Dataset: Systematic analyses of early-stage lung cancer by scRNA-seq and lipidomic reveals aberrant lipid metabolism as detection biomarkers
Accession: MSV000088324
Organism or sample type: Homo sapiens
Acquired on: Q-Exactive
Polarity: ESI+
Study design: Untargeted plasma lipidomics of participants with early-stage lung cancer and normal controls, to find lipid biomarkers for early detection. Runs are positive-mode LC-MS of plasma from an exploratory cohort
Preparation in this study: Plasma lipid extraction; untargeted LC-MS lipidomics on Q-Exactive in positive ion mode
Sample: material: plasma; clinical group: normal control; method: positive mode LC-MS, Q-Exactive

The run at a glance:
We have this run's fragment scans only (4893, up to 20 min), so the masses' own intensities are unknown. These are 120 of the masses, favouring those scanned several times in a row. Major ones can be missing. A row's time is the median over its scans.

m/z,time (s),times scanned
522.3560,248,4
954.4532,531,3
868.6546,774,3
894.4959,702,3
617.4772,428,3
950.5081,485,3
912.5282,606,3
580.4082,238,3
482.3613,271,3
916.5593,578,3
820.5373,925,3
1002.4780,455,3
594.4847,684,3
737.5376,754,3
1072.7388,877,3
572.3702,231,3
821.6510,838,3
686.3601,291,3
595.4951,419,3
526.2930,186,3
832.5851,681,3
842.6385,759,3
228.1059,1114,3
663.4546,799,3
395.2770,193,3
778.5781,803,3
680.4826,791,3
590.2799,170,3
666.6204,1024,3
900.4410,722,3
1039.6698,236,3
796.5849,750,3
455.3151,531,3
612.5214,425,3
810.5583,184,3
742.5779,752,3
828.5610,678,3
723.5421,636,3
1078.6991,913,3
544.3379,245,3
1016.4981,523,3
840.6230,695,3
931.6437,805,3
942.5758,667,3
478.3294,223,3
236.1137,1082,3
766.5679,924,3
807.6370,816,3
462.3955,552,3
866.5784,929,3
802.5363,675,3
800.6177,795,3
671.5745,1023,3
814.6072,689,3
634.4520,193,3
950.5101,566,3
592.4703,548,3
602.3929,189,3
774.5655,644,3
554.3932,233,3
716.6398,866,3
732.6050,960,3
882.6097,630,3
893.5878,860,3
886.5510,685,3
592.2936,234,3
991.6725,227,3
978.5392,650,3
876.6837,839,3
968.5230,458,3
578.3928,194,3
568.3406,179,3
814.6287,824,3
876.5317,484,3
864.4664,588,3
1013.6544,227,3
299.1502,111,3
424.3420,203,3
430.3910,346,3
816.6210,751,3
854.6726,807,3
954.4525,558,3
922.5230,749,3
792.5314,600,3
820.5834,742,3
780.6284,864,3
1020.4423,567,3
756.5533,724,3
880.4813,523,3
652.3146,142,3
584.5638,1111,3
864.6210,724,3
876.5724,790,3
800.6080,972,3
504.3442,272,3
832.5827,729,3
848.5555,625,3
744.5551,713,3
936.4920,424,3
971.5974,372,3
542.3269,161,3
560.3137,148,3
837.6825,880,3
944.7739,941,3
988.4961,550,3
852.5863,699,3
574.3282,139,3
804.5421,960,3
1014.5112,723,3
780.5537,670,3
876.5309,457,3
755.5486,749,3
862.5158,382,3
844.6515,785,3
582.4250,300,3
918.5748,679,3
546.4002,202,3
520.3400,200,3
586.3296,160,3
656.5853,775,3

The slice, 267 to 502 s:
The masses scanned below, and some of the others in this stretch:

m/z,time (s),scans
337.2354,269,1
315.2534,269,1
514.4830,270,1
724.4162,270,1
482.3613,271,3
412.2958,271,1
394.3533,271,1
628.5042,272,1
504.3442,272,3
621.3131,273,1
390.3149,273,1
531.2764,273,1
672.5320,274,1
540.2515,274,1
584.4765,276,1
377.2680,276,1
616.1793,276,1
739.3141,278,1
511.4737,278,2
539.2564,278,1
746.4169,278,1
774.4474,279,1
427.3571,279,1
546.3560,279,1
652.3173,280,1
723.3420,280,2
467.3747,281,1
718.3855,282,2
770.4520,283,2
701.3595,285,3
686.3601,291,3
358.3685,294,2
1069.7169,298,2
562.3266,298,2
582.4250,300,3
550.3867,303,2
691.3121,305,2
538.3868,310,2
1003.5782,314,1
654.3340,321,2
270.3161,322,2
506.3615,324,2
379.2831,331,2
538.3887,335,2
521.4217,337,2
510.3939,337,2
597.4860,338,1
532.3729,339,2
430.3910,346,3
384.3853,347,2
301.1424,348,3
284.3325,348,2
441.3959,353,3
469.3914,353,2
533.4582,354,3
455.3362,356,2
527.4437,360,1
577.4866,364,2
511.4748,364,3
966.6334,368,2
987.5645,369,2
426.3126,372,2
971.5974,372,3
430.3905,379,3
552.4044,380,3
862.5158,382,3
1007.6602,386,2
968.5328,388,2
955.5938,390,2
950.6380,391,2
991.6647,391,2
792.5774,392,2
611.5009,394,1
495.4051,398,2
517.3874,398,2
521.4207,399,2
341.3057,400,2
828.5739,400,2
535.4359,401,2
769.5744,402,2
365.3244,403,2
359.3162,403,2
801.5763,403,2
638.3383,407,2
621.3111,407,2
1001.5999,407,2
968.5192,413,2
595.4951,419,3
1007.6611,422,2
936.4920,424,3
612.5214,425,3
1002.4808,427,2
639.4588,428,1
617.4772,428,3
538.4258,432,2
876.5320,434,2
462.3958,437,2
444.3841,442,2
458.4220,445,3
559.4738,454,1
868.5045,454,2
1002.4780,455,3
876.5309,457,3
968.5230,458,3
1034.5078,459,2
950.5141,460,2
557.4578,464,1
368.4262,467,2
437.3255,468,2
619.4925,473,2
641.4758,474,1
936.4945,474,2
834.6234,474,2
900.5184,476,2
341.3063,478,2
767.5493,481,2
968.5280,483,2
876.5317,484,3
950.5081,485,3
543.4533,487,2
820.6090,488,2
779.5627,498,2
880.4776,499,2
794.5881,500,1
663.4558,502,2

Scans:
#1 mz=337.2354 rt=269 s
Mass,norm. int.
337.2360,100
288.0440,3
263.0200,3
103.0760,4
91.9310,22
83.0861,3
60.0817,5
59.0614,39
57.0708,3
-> Ion formula C18H34NaO4+; adduct and structure open. Another ion of the same compound would help confirm this.

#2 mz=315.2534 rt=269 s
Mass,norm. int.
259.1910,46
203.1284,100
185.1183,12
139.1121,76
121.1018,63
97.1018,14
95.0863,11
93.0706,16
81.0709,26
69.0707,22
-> C18H34O4, seen as [M+H]+. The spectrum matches Dibutyl sebacate, CCCCOC(=O)CCCCCCCCC(=O)OCCCC (MSI level 2). Belongs to Lipids and lipid-like molecules > Fatty Acyls.
Fragment ions: 259.1910: C14H27O4+ (*OC(=O)CCCCCCCCC(=O)OCCCC) | 203.1284: C10H19O4+ | 185.1183: C10H17O3+ | 139.1121: C9H15O+ | 121.1018: C9H13+ | 97.1018: C7H13+ | 95.0863: C7H11+ | 93.0706: C7H9+ | 81.0709: C6H9+ | 69.0707: C5H9+

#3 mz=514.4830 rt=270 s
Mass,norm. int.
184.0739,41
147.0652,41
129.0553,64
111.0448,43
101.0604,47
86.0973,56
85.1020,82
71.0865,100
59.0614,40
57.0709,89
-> Formula candidates: C31H64NO4+ 0.89. Assuming C31H64NO4+: assigned product ions: 147.0652 C6H11O4+, 129.0553 C6H9O3+, 111.0448 C6H7O2+, 101.0604 C5H9O2+, 85.1020 C6H13+, 71.0865 C5H11+, 57.0709 C4H9+.

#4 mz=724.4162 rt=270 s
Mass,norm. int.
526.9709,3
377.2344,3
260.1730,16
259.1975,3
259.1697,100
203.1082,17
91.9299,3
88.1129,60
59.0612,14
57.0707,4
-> Fragments with one fitting formula: 88.1129 C5H14N+, 59.0612 C2H7N2+. Formula candidates: C38H59N3NaO9+ 0.08.

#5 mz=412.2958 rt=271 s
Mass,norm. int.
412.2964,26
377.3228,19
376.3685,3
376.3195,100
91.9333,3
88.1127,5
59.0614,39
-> Precursor loses HCl to 376.3195. Fragments with one fitting formula: 88.1127 C5H14N+, 59.0614 C2H7N2+.

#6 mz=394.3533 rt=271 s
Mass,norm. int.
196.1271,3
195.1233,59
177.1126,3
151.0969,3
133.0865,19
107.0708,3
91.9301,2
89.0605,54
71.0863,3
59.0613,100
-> Ion C21H48NO5+, likely [M+NH4]+ of C21H44O5; structure open. Confidence 0.97. Class: Organooxygen compounds.
Fragment ions: 195.1233: C8H19O5+
Ranked candidates for C21H44O5 [M+NH4]+: 2-[2-[2-(2-tridecoxyethoxy)ethoxy]ethoxy]ethanol, CCCCCCCCCCCCCOCCOCCOCCOCCO (0.31) | CCCCCCCCCCCC(C)OCCOCCOCCOCCO (in silico) (0.03) | none of these (0.66)

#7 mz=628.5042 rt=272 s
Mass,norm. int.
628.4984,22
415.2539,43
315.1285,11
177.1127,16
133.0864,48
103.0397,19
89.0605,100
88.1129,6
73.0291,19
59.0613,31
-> Fragments with one fitting formula: 103.0397 C4H7O3+, 89.0605 C4H9O2+, 88.1129 C5H14N+, 73.0291 C3H5O2+, 59.0613 C2H7N2+.

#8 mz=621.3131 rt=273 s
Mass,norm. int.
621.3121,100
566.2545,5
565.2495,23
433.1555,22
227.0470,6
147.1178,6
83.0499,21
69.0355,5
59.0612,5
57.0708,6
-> Best ion formula, uncertain: C33H51O7P2+. Confidence 0.58.
Fragment ions: 621.3121: precursor | 565.2495: C29H43O7P2+ | 433.1555: C19H31O7P2+ | 227.0470: C10H12O4P+ | 147.1178: C11H15+ | 83.0499: C5H7O+ | 57.0708: C4H9+

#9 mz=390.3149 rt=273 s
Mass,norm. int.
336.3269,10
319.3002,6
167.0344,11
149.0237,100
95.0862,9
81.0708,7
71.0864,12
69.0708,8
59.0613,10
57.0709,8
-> Fragments with one fitting formula: 95.0862 C7H11+, 81.0708 C6H9+, 71.0864 C5H11+, 69.0708 C5H9+, 59.0613 C2H7N2+, 57.0709 C4H9+.

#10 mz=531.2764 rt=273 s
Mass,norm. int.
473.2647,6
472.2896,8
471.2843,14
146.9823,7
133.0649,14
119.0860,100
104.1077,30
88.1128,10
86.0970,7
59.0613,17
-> Fragments with one fitting formula: 119.0860 C9H11+, 104.1077 C5H14NO+, 88.1128 C5H14N+, 86.0970 C5H12N+, 59.0613 C2H7N2+.

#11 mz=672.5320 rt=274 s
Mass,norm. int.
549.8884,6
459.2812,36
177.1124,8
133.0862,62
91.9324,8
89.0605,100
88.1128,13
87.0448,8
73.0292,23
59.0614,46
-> Best ion formula, uncertain: C34H74NO11+. A better scan would help confirm this. Confidence 0.56.
Fragment ions: 459.2812: C20H43O11+ | 177.1124: C8H17O4+ | 133.0862: C6H13O3+ | 89.0605: C4H9O2+ | 87.0448: C4H7O2+ | 73.0292: C3H5O2+
Ranked candidates for C34H70O11 [M+NH4]+: CCCCCCCCCCCCCCOCCOCCOCCOCCOCCOCCOCCOCCOCCOCCO (0.21) | CCCCCCCCOCCOCCOCCOCCOCCOCCOCCOCCOCCOCCOCCCCCC (0.08) | none of these (0.71)

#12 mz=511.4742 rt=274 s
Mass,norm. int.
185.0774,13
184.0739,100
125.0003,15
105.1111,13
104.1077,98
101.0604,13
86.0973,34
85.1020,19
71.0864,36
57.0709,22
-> Fragments with one fitting formula: 104.1077 C5H14NO+, 86.0973 C5H12N+, 85.1020 C6H13+, 71.0864 C5H11+, 57.0709 C4H9+.

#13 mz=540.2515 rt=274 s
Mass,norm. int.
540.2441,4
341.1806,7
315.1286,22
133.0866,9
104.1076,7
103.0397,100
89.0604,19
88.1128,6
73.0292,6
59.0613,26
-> Best ion formula, uncertain: C25H44Cl2NO7+. Confidence 0.64.
Fragment ions: 341.1806: C20H31Cl2+ | 315.1286: C17H25Cl2O+ | 103.0397: C4H7O3+ | 73.0292: C3H5O2+

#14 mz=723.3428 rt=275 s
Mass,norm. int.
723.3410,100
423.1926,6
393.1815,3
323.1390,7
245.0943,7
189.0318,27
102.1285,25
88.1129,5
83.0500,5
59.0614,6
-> Ion C35H58NaO10P2+, likely [M+Na]+ of C35H58O10P2; structure open. Another ion of the same compound would help confirm this. Confidence 0.70.
Fragment ions: 723.3410: precursor | 83.0500: C5H7O+

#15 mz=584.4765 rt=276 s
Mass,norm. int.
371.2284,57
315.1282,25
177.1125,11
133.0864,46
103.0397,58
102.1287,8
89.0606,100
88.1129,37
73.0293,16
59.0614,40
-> Fragments with one fitting formula: 103.0397 C4H7O3+, 102.1287 C6H16N+, 89.0606 C4H9O2+, 88.1129 C5H14N+, 73.0293 C3H5O2+, 59.0614 C2H7N2+.

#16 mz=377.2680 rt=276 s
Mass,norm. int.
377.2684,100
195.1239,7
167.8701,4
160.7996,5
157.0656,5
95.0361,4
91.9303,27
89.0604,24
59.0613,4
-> Ion formula C21H38NaO4+; adduct and structure open. Another ion of the same compound would help confirm this.

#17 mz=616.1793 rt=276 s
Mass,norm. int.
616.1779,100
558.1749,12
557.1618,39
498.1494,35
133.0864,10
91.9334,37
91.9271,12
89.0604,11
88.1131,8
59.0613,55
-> Fragments with one fitting formula: 89.0604 C4H9O2+, 88.1131 C5H14N+, 59.0613 C2H7N2+.

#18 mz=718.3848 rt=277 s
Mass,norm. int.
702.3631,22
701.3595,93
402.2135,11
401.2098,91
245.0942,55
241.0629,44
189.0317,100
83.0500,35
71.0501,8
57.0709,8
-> Elutes with scan 14, and the two masses fit one molecule, C35H58O10P2, as [M+Na]+ there and [M+NH4]+ here. That would make the ion C35H62NO10P2+.
Fragment ions: 701.3595: C35H59O10P2+ | 401.2098: C20H34O6P+ | 245.0942: C11H18O4P+ | 241.0629: C11H14O4P+ | 189.0317: C7H10O4P+ | 83.0500: C5H7O+ | 71.0501: C4H7O+ | 57.0709: C4H9+
Ranked candidates for C35H58O10P2 [M+NH4]+: COP(=O)(OCC(CO)(CO)COP(=O)(OC)Oc1ccc(C(C)(C)C)cc1C(C)(C)C)Oc1ccc(C(C)(C)C)cc1C(C)(C)C (in silico) (0.13) | none of these (0.87)

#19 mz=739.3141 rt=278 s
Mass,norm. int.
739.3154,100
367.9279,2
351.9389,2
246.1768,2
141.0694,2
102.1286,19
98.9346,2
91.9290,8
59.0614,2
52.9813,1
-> Elutes with scan 14, and the two masses fit one molecule, C35H58O10P2, as [M+Na]+ there and [M+K]+ here. That would make the ion C35H58KO10P2+.

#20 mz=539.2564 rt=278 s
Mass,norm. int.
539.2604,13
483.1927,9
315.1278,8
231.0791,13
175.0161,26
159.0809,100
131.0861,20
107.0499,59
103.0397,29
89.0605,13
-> Best ion formula, uncertain: C24H46KNaO7P+. Another ion of the same compound would help confirm this. Confidence 0.58.
Fragment ions: 539.2604: precursor | 483.1927: C20H38KNaO7P+ | 159.0809: C11H11O+ | 131.0861: C10H11+ | 107.0499: C7H7O+ | 103.0397: C4H7O3+

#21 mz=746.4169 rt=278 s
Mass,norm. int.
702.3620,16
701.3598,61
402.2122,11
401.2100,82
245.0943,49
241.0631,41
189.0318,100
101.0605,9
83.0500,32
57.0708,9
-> Precursor loses C2H7N to 701.3598. Fragments with one fitting formula: 57.0708 C4H9+.

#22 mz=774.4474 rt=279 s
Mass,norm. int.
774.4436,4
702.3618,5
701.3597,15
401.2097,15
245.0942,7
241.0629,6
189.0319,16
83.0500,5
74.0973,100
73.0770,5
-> Fragments with one fitting formula: 74.0973 C4H12N+, 73.0770 C3H9N2+.

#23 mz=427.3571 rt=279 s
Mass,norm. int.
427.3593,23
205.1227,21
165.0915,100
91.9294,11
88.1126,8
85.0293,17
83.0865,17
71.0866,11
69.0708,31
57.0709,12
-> Tentatively CC(C)=CCCC(C)=CCCC(C)CCCC1(C)CCc2c(C)c(O)c(C)c(C)c2O1 or a related isomer (C29H46O2, [M+H]+). Confidence 0.51. Class: Prenol lipids.
Fragment ions: 427.3593: precursor | 205.1227: C13H17O2+ | 165.0915: C10H13O2+ | 85.0293: C4H5O2+ | 83.0865: C6H11+ | 71.0866: C5H11+ | 69.0708: C5H9+ | 57.0709: C4H9+
Ranked candidates for C29H46O2 [M+H]+: CC(C)=CCCC(C)=CCCC(C)CCCC1(C)CCc2c(C)c(O)c(C)c(C)c2O1 (0.42) | none of these (0.58)

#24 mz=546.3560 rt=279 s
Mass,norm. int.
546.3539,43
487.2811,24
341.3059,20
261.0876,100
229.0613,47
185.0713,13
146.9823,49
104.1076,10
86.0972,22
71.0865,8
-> Probably LPC 18:0, C26H54NO7P, as [M+Na]+. Confidence 0.73.
Fragment ions: 546.3539: precursor | 487.2811: C23H45NaO7P+ | 341.3059: C21H41O3+ | 261.0876: C9H19NaO5P+ | 229.0613: C8H15NaO4P+ | 146.9823: C2H5NaO4P+ | 104.1076: C5H14NO+ | 86.0972: C5H12N+ | 71.0865: C5H11+

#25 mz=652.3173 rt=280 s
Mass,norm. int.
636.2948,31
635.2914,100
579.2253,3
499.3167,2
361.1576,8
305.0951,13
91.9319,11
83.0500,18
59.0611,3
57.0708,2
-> Precursor loses NH3 to 635.2914. Formula candidates: C42H42N3O4+ 0.40.

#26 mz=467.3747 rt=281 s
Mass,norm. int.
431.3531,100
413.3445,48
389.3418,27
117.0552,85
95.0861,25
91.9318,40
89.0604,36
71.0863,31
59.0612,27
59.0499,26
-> Precursor loses 2 H2O to 431.3531, 3 H2O to 413.3445. Fragments with one fitting formula: 117.0552 C5H9O3+, 95.0861 C7H11+, 89.0604 C4H9O2+, 71.0863 C5H11+, 59.0612 C2H7N2+, 59.0499 C3H7O+.

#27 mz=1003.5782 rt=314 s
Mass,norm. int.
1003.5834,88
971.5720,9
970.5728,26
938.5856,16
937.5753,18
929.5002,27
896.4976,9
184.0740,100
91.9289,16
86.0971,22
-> Fragments with one fitting formula: 86.0971 C5H12N+.

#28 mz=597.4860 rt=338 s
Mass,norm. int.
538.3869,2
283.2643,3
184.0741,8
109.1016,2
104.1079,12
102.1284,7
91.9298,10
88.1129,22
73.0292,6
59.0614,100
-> Fragments with one fitting formula: 104.1079 C5H14NO+, 102.1284 C6H16N+, 88.1129 C5H14N+, 73.0292 C3H5O2+, 59.0614 C2H7N2+.

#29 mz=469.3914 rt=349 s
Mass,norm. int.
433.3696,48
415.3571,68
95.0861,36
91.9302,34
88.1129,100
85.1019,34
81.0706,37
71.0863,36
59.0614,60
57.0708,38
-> Best ion formula, uncertain: C28H53O5+. A better scan would help confirm this. Confidence 0.65.
Fragment ions: 433.3696: C28H49O3+ | 415.3571: C28H47O2+ | 95.0861: C7H11+ | 85.1019: C6H13+ | 81.0706: C6H9+ | 71.0863: C5H11+ | 57.0708: C4H9+

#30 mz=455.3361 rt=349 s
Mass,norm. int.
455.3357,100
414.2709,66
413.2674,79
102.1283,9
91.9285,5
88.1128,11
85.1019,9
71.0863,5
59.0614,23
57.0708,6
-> Fragments with one fitting formula: 102.1283 C6H16N+, 88.1128 C5H14N+, 85.1019 C6H13+, 71.0863 C5H11+, 59.0614 C2H7N2+, 57.0708 C4H9+.

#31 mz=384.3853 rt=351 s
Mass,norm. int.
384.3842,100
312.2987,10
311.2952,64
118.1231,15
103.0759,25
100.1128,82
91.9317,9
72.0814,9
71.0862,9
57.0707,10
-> Tentatively Diethylaminoethyl stearate, CCCCCCCCCCCCCCCCCC(=O)OCCN(CC)CC or a related isomer (C24H49NO2, [M+H]+). Confidence 0.59. Class: Fatty Acyls.
Fragment ions: 384.3842: precursor | 311.2952: C20H39O2+ | 118.1231: C6H16NO+ | 103.0759: C5H11O2+ | 100.1128: C6H14N+ | 72.0814: C4H10N+ | 71.0862: C5H11+ | 57.0707: C4H9+

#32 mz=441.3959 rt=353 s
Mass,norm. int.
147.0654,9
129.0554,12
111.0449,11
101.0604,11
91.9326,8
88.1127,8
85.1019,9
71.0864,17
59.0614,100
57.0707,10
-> Ion C27H53O4+, likely [M+H]+ of C27H52O4; structure open. Much of the strong signal is not assigned to this ion.

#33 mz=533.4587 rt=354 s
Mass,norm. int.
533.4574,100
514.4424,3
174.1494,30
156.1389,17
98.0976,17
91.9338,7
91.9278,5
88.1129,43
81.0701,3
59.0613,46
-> Best ion formula, uncertain: C32H62NaO4+. Another ion of the same compound would help confirm this. Much of the strong signal is not assigned to this ion.

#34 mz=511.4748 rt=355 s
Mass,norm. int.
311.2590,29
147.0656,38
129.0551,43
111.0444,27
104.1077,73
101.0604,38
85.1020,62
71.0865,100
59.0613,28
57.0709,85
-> Fragments with one fitting formula: 104.1077 C5H14NO+, 85.1020 C6H13+, 71.0865 C5H11+, 59.0613 C2H7N2+, 57.0709 C4H9+.

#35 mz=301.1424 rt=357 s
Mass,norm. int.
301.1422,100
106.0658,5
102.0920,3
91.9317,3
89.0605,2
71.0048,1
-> Fragments with one fitting formula: 106.0658 C7H8N+, 89.0605 C4H9O2+.

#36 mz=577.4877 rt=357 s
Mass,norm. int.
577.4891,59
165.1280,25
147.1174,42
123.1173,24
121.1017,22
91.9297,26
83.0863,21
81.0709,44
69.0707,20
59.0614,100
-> Best ion formula, uncertain: C36H65O5+. The call may need more than this one scan. Confidence 0.58.
Fragment ions: 577.4891: precursor | 165.1280: C11H17O+ | 147.1174: C11H15+ | 123.1173: C9H15+ | 121.1017: C9H13+ | 83.0863: C6H11+ | 81.0709: C6H9+ | 69.0707: C5H9+

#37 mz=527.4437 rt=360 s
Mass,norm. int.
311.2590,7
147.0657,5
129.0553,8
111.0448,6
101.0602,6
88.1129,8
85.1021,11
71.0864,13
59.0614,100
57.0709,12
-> Formula candidates: C30H59N2O5+ 0.56. Assuming C30H59N2O5+: assigned product ions: 311.2590 C19H35O3+, 147.0657 C6H11O4+, 129.0553 C6H9O3+, 111.0448 C6H7O2+, 101.0602 C5H9O2+, 88.1129 C5H14N+, 85.1021 C6H13+, 71.0864 C5H11+, 59.0614 C2H7N2+, 57.0709 C4H9+.

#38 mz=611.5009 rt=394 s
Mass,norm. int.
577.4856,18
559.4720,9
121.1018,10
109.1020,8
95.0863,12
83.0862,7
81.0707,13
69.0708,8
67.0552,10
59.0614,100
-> Fragments with one fitting formula: 121.1018 C9H13+, 109.1020 C8H13+, 95.0863 C7H11+, 83.0862 C6H11+, 81.0707 C6H9+, 69.0708 C5H9+, 67.0552 C5H7+, 59.0614 C2H7N2+. Formula candidates: C35H67N2O6+ 0.15.

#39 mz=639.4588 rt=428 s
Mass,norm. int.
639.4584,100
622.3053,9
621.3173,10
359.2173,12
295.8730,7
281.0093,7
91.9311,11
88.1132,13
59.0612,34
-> Fragments with one fitting formula: 88.1132 C5H14N+, 59.0612 C2H7N2+.

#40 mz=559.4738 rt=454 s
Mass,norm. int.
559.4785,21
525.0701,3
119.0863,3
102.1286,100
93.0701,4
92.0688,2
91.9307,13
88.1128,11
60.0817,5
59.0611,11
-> Fragments with one fitting formula: 102.1286 C6H16N+, 88.1128 C5H14N+, 59.0611 C2H7N2+.

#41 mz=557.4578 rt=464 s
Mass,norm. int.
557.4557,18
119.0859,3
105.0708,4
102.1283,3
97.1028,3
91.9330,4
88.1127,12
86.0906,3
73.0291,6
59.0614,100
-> Fragments with one fitting formula: 88.1127 C5H14N+, 73.0291 C3H5O2+, 59.0614 C2H7N2+.

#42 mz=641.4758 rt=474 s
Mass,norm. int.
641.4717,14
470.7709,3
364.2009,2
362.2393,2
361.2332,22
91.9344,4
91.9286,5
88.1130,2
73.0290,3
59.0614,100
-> Fragments with one fitting formula: 59.0614 C2H7N2+. Formula candidates: C35H65N2O8+ 0.11.

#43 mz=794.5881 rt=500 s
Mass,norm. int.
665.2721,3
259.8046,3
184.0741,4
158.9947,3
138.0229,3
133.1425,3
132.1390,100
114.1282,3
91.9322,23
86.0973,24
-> Fragments with one fitting formula: 132.1390 C7H18NO+, 86.0973 C5H12N+.

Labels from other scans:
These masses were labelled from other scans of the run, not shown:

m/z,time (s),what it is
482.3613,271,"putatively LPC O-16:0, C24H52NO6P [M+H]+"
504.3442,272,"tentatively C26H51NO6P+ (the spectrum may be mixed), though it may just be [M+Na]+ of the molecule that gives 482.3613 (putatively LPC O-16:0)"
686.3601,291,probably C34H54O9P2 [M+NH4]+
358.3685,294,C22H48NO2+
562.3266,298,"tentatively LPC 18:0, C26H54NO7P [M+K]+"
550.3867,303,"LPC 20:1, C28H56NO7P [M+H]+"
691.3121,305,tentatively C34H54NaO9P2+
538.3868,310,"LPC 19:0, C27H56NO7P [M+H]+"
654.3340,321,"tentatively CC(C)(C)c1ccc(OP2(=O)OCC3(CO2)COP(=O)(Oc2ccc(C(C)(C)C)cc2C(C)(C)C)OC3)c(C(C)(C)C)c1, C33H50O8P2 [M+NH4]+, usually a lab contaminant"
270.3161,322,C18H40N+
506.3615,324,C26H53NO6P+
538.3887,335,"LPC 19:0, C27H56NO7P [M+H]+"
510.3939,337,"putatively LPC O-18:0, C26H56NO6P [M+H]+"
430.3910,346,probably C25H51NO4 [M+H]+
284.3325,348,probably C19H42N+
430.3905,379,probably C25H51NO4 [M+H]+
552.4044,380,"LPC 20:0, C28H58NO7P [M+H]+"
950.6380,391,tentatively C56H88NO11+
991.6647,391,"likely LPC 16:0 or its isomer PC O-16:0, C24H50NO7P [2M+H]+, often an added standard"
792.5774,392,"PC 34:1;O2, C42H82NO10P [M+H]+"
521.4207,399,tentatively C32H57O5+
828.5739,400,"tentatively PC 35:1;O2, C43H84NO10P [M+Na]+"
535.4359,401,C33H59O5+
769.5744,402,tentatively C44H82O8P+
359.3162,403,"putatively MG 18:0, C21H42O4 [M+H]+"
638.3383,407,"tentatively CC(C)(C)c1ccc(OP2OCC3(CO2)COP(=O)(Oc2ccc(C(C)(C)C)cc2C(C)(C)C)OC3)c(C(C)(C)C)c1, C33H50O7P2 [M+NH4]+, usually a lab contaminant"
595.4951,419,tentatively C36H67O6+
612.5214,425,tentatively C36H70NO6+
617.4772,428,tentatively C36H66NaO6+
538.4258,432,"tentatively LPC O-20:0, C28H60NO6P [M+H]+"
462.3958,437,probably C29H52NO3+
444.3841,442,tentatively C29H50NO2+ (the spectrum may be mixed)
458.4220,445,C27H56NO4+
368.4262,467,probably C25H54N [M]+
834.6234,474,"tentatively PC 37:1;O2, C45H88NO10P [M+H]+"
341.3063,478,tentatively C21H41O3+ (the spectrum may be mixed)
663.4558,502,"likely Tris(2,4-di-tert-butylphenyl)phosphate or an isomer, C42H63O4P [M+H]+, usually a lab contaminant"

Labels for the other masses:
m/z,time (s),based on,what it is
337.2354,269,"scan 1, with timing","probably [M+Na]+ of the molecule that gives 315.2534 (putatively Dibutyl sebacate), usually a lab contaminant"
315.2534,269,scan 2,"putatively Dibutyl sebacate, C18H34O4 [M+H]+, usually a lab contaminant"
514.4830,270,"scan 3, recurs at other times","unknown (perhaps background, or a peak's tail)"
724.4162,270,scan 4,unknown
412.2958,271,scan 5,unknown
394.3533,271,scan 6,probably C21H44O5 [M+NH4]+
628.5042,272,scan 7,unknown
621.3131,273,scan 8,tentatively C33H51O7P2+
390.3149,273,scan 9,unknown
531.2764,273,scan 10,unknown
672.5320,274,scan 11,tentatively C34H74NO11+
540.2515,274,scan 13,tentatively C25H44Cl2NO7+
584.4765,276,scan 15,unknown
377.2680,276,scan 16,probably C21H38NaO4+
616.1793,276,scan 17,unknown
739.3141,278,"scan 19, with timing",probably [M+K]+ of the molecule that gives 718.3855 (C35H58O10P2)
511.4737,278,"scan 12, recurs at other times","unknown (perhaps background, or a peak's tail)"
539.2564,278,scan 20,tentatively C24H46KNaO7P+
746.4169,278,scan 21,unknown
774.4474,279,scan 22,unknown
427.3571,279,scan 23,"tentatively CC(C)=CCCC(C)=CCCC(C)CCCC1(C)CCc2c(C)c(O)c(C)c(C)c2O1 or an isomer, C29H46O2 [M+H]+"
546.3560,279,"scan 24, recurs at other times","likely LPC 18:0, C26H54NO7P [M+Na]+ (perhaps background, or a peak's tail)"
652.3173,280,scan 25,unknown
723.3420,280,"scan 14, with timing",probably [M+Na]+ of the molecule that gives 718.3855 (C35H58O10P2)
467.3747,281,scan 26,unknown
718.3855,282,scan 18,probably C35H58O10P2 [M+NH4]+
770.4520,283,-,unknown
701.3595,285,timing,probably [M+H]+ of the molecule that gives 718.3855 (C35H58O10P2)
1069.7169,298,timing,probably [2M+Na]+ of the molecule that gives 562.3266 (tentatively LPC 18:0)
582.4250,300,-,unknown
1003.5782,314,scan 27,unknown
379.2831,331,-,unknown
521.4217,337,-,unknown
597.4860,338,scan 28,unknown
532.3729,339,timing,probably [M+Na]+ of the molecule that gives 510.3939 (putatively LPC O-18:0)
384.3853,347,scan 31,"tentatively Diethylaminoethyl stearate or an isomer, C24H49NO2 [M+H]+, usually a lab contaminant"
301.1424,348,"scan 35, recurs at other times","unknown (perhaps background, or a peak's tail)"
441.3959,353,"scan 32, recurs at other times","probably C27H52O4 [M+H]+ (the spectrum may be mixed) (perhaps background, or a peak's tail)"
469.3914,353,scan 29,tentatively C28H53O5+
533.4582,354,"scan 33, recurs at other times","tentatively C32H62NaO4+ (the spectrum may be mixed) (perhaps background, or a peak's tail)"
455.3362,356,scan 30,unknown
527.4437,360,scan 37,unknown
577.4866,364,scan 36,tentatively C36H65O5+
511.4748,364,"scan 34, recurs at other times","unknown (perhaps background, or a peak's tail)"
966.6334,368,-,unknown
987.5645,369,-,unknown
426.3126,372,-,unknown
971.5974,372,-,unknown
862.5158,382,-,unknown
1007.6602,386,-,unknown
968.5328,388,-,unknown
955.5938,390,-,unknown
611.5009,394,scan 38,unknown
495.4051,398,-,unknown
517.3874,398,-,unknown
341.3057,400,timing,probably [M+H-H2O]+ of the molecule that gives 359.3162 (putatively MG 18:0)
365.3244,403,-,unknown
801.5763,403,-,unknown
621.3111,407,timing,"probably [M+H]+ of the molecule that gives 638.3383 (C33H50O7P2), usually a lab contaminant"
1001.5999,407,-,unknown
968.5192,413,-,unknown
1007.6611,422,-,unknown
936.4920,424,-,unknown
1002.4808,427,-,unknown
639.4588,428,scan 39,unknown
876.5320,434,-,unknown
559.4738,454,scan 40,unknown
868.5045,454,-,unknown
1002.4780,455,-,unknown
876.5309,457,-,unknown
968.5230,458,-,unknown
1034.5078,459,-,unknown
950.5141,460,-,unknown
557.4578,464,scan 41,unknown
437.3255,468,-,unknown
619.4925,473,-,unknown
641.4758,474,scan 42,unknown
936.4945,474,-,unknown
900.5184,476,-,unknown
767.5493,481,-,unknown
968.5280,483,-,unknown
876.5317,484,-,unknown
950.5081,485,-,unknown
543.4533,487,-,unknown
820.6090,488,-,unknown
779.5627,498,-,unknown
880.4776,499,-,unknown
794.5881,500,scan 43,unknown

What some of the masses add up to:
- At 269 s, 2 masses probably come from one molecule, putatively Dibutyl sebacate (C18H34O4), usually a lab contaminant: 315.2534 [M+H]+ and 337.2354 [M+Na]+.
- At 282 s, 4 masses probably come from one molecule, C35H58O10P2: 718.3855 [M+NH4]+, 701.3595 [M+H]+, 723.3420 [M+Na]+ and 739.3141 [M+K]+.
- At 298 s, 2 masses probably come from one molecule, tentatively LPC 18:0 (C26H54NO7P): 562.3266 [M+K]+ and 1069.7169 [2M+Na]+.
- At 337 s, 2 masses probably come from one molecule, putatively LPC O-18:0 (C26H56NO6P): 510.3939 [M+H]+ and 532.3729 [M+Na]+.
- At 403 s, 2 masses probably come from one molecule, putatively MG 18:0 (C21H42O4): 359.3162 [M+H]+ and 341.3057 [M+H-H2O]+.
- At 407 s, 2 masses probably come from one molecule, tentatively CC(C)(C)c1ccc(OP2OCC3(CO2)COP(=O)(Oc2ccc(C(C)(C)C)cc2C(C)(C)C)OC3)c(C(C)(C)C)c1 (C33H50O7P2), usually a lab contaminant: 638.3383 [M+NH4]+ and 621.3111 [M+H]+.